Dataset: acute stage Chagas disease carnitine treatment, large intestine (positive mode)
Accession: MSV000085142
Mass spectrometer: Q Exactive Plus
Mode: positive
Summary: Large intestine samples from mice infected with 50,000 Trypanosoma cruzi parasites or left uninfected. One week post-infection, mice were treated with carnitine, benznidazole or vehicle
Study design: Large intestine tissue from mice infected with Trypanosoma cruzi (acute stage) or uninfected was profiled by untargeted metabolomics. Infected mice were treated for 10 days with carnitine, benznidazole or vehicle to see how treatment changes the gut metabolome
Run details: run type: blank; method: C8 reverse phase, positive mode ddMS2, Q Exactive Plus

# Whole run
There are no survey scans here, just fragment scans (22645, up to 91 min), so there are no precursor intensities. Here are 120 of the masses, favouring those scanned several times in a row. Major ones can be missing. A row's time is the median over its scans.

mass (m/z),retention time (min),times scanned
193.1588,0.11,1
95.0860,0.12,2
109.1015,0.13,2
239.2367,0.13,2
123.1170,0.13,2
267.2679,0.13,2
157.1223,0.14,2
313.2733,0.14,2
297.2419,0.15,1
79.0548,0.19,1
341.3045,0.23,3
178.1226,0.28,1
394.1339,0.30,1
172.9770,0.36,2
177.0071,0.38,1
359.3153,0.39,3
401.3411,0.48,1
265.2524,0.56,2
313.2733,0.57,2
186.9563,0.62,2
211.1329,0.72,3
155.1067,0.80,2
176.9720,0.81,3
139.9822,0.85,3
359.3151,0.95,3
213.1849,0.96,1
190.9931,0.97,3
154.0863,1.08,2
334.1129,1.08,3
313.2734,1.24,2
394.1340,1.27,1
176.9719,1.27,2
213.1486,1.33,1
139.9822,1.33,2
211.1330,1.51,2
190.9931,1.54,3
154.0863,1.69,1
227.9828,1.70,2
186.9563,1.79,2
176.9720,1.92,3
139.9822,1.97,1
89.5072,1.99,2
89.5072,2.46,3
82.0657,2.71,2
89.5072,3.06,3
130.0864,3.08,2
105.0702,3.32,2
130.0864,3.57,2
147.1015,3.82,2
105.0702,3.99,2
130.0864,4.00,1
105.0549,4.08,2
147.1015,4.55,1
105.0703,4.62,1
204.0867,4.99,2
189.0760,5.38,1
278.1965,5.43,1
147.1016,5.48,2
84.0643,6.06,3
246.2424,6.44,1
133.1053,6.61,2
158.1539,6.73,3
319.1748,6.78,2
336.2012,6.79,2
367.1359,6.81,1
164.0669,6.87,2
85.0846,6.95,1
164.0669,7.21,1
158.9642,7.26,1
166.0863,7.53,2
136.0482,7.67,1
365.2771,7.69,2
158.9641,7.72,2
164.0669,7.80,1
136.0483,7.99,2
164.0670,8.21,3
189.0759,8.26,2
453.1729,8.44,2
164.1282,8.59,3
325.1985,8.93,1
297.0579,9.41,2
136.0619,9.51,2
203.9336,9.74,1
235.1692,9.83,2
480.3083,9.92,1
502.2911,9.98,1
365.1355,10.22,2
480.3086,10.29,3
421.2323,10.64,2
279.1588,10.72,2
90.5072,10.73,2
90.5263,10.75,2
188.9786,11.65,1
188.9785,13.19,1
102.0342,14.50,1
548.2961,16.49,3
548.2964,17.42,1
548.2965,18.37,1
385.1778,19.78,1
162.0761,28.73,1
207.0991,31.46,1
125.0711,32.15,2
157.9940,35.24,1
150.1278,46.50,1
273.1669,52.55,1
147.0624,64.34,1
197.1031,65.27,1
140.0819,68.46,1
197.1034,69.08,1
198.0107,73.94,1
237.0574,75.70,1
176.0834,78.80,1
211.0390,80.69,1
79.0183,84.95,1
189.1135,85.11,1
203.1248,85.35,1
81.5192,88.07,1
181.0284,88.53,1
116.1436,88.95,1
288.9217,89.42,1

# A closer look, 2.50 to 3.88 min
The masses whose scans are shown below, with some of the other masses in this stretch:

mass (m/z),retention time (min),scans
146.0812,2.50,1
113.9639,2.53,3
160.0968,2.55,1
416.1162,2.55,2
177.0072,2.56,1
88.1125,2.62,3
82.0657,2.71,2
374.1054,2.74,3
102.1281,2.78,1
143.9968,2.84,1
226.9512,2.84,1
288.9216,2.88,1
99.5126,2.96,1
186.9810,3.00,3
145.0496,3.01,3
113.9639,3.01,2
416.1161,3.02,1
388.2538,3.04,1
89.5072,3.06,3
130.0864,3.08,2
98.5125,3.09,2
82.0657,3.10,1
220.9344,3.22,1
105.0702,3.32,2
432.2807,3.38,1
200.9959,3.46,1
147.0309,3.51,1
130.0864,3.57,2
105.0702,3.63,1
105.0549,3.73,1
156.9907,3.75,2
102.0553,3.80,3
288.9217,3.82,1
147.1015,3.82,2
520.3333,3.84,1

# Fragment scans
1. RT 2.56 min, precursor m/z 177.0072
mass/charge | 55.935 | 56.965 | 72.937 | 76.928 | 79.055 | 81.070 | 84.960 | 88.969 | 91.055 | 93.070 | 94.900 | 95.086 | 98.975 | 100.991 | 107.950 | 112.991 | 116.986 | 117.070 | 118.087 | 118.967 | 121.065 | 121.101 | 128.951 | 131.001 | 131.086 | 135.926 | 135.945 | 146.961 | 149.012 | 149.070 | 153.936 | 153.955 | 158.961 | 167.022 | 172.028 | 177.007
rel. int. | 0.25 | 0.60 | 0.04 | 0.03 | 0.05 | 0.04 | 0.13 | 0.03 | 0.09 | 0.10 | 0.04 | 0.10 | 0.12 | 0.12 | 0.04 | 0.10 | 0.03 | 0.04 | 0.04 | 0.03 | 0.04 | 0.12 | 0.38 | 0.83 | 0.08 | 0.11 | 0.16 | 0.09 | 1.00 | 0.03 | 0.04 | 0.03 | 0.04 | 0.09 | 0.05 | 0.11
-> Likely inorganic or metal-containing ion.

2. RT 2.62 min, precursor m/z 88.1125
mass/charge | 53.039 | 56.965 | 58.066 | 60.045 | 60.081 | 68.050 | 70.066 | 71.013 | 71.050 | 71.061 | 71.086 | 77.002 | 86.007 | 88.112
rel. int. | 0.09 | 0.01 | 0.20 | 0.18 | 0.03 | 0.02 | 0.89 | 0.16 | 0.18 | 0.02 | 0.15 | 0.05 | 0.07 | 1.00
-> Tentative composition C5H14N+.

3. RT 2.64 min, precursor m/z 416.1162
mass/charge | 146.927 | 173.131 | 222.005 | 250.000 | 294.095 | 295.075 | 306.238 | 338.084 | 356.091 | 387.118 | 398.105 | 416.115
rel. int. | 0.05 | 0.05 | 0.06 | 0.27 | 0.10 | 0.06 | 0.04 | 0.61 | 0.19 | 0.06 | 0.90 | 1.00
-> C15H23NNaO11+; most likely C15H23NO11 as [M+Na]+. No structure assigned. A better scan would help confirm this.
Chance of each structure for C15H23NO11 [M+Na]+:
15% CC(=O)NC1C(O)CC(O)(C(=O)O)OC1C(O)C(COC(C)=O)OC(C)=O
9% CC(=O)NC1C(O)CC(O)(C(=O)O)OC1C(OC(C)=O)C(O)COC(C)=O
76% something else
Peak assignments:
m/z 416.115 C15H23NNaO11+ (precursor)
m/z 398.105 C15H21NNaO10+ (H2O lost)
m/z 338.084 C13H17NNaO8+ (C2H6O3 lost)
m/z 294.095 C12H17NNaO6+

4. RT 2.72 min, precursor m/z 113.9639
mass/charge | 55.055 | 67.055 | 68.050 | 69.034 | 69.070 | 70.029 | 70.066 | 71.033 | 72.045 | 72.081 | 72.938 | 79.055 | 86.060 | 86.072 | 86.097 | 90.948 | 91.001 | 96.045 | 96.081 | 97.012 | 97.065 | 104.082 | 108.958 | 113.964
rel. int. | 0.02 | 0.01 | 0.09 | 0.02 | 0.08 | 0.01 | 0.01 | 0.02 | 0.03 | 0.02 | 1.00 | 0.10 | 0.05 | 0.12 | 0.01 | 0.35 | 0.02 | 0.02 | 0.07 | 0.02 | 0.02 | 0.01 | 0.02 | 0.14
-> Probably not a sample metabolite as such: iron adduct ion, FeC2H4NO+.

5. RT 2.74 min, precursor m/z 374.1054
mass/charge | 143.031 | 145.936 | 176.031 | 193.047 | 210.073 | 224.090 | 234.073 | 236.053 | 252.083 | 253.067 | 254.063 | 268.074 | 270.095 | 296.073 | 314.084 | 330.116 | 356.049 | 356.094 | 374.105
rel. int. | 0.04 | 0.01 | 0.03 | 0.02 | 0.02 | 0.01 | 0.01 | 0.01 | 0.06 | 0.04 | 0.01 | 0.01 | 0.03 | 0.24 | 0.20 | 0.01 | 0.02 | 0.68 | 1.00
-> C13H21NNaO10+; most likely C13H21NO10 as [M+Na]+. No structure assigned.

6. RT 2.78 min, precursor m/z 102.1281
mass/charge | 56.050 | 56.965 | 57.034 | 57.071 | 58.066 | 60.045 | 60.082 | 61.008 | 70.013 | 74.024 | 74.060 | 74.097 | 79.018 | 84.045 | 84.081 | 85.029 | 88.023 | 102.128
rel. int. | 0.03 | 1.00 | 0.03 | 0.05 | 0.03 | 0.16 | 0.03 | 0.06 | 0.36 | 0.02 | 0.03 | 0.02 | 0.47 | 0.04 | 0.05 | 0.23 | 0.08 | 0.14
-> Unassigned.

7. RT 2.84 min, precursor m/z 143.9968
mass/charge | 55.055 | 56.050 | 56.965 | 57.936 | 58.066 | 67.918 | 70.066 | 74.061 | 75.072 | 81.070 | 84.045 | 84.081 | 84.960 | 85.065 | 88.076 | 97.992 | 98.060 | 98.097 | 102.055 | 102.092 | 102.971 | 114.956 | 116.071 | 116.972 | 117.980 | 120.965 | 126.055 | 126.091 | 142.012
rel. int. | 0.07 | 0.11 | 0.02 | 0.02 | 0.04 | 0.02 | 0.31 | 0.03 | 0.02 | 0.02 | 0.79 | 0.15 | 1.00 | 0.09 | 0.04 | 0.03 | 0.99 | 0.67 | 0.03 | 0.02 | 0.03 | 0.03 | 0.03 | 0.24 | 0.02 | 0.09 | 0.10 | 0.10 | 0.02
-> Not annotated.

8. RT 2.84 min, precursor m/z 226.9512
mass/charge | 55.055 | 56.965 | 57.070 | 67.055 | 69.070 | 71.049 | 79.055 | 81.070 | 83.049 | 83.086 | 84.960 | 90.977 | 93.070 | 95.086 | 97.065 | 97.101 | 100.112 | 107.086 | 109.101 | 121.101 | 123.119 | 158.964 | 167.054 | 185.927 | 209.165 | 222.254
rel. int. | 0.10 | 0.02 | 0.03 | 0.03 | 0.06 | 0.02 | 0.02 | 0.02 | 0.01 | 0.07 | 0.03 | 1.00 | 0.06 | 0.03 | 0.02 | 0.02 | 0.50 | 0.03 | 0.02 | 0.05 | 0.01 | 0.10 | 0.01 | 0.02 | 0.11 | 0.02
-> Likely salt cluster ion.

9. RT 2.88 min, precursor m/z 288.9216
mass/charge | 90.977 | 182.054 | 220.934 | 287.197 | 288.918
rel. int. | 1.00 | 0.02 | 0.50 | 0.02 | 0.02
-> Likely inorganic or metal-containing ion.

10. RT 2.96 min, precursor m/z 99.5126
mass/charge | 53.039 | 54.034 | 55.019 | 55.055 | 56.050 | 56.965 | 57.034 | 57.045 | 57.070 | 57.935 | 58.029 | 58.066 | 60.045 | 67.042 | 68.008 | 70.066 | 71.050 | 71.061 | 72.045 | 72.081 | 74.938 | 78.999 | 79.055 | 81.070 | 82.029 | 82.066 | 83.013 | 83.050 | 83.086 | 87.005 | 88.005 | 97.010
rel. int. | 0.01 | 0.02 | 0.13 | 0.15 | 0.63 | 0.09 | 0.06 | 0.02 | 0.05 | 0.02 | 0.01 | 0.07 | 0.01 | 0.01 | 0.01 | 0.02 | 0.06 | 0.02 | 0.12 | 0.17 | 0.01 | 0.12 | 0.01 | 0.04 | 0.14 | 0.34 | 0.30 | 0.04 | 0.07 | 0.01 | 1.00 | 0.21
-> Not annotated.

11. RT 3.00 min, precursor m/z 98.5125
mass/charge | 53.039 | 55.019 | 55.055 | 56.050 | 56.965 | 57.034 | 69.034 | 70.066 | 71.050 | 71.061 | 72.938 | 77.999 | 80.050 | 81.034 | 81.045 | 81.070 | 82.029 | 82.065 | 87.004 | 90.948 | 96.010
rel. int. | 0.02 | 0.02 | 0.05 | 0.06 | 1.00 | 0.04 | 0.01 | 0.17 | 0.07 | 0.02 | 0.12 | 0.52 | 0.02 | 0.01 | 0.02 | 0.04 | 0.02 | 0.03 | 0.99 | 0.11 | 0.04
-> Unassigned.

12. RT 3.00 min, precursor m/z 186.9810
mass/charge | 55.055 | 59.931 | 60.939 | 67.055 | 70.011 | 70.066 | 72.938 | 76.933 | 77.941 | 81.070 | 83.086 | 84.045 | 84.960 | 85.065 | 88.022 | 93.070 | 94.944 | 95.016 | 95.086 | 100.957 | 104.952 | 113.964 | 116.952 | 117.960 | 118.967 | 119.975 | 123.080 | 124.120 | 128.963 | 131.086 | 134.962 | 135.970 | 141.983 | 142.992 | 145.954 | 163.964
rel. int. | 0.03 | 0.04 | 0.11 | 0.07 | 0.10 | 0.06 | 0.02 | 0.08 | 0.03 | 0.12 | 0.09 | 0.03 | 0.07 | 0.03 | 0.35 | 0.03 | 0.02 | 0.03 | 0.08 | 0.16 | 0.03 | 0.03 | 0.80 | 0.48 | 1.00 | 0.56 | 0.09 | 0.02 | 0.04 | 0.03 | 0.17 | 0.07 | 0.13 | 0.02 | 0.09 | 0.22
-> Likely inorganic or metal-containing ion.

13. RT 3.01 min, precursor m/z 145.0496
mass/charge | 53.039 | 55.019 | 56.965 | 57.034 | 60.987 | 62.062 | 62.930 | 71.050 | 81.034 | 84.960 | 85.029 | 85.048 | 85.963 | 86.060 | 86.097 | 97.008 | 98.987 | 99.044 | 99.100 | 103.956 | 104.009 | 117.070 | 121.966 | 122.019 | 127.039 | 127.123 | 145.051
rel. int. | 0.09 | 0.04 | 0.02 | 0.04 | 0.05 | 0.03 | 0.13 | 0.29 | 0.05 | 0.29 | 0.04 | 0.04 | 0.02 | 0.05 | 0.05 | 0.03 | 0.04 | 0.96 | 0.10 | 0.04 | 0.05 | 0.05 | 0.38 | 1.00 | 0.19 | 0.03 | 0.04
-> Composition C6H9O4+; not identified further. Much of the strong signal is not assigned to this ion.

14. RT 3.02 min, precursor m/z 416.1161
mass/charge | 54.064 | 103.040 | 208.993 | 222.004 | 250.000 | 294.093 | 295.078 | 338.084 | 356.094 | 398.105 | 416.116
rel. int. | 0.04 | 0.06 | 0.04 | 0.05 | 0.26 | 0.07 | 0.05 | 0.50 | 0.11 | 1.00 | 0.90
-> C15H23NNaO11+; most likely C15H23NO11 as [M+Na]+. No structure assigned.

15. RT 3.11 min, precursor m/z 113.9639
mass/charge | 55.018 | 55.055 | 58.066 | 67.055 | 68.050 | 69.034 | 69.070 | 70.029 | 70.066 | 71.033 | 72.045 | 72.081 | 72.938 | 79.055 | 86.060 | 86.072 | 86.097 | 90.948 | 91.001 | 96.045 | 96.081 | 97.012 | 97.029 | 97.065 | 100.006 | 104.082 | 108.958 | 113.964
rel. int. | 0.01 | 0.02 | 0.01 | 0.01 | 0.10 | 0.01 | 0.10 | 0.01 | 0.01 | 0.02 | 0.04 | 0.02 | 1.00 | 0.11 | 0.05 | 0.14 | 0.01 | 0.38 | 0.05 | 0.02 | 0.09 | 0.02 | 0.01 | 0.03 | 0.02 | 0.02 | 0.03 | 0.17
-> Probably not a sample metabolite as such: iron adduct ion, FeC2H4NO+.

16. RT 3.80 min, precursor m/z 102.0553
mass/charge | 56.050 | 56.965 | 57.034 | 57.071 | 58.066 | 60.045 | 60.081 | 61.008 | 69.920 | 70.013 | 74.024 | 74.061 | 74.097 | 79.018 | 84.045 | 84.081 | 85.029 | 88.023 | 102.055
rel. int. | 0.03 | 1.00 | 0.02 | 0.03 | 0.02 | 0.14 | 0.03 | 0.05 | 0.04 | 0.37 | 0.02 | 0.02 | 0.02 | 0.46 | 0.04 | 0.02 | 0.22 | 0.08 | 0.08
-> Tentative composition C4H8NO2+. Much of the strong signal is not assigned to this ion.

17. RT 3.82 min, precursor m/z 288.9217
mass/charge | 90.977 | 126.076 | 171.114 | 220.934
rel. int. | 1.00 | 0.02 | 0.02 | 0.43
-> Likely inorganic or metal-containing ion.

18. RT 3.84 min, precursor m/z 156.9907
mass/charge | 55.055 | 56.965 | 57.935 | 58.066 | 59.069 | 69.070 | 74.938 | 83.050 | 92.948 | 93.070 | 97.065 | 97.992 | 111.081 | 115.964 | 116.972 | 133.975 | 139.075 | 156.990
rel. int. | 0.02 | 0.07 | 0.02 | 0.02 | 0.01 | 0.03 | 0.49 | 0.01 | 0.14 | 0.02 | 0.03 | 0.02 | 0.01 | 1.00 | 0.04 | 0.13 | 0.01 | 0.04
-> Likely inorganic or metal-containing ion.

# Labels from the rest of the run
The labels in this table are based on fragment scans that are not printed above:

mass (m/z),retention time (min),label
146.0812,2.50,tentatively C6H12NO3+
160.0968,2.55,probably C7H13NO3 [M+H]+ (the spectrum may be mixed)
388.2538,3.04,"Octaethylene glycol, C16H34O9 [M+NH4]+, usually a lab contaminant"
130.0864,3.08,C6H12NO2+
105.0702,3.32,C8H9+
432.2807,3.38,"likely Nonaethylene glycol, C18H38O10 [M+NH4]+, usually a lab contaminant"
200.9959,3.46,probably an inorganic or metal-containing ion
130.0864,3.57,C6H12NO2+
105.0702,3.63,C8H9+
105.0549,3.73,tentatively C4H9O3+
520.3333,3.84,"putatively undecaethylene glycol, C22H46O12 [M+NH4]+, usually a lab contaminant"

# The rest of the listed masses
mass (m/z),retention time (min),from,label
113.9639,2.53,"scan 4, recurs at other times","probably an iron adduct ion (perhaps background, or a peak's tail)"
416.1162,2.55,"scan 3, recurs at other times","probably C15H23NO11 [M+Na]+ (perhaps background, or a peak's tail)"
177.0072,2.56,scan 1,probably an inorganic or metal-containing ion
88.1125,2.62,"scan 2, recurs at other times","tentatively C5H14N+ (perhaps background, or a peak's tail)"
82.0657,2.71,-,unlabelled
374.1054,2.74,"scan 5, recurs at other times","probably C13H21NO10 [M+Na]+ (perhaps background, or a peak's tail)"
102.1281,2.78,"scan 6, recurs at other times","unlabelled (perhaps background, or a peak's tail)"
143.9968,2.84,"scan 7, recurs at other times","unlabelled (perhaps background, or a peak's tail)"
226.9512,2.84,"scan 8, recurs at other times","probably a salt cluster ion (perhaps background, or a peak's tail)"
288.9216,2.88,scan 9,probably an inorganic or metal-containing ion
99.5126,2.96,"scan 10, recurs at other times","unlabelled (perhaps background, or a peak's tail)"
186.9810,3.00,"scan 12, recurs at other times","probably an inorganic or metal-containing ion (perhaps background, or a peak's tail)"
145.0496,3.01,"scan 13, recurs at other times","probably C6H9O4+ (the spectrum may be mixed) (perhaps background, or a peak's tail)"
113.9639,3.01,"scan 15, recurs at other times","probably an iron adduct ion (perhaps background, or a peak's tail)"
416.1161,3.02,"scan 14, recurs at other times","probably C15H23NO11 [M+Na]+ (perhaps background, or a peak's tail)"
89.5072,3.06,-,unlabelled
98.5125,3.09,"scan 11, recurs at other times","unlabelled (perhaps background, or a peak's tail)"
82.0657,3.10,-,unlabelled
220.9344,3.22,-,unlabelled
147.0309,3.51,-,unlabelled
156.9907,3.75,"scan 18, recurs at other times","probably an inorganic or metal-containing ion (perhaps background, or a peak's tail)"
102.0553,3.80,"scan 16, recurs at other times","tentatively C4H8NO2+ (the spectrum may be mixed) (perhaps background, or a peak's tail)"
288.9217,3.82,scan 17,probably an inorganic or metal-containing ion
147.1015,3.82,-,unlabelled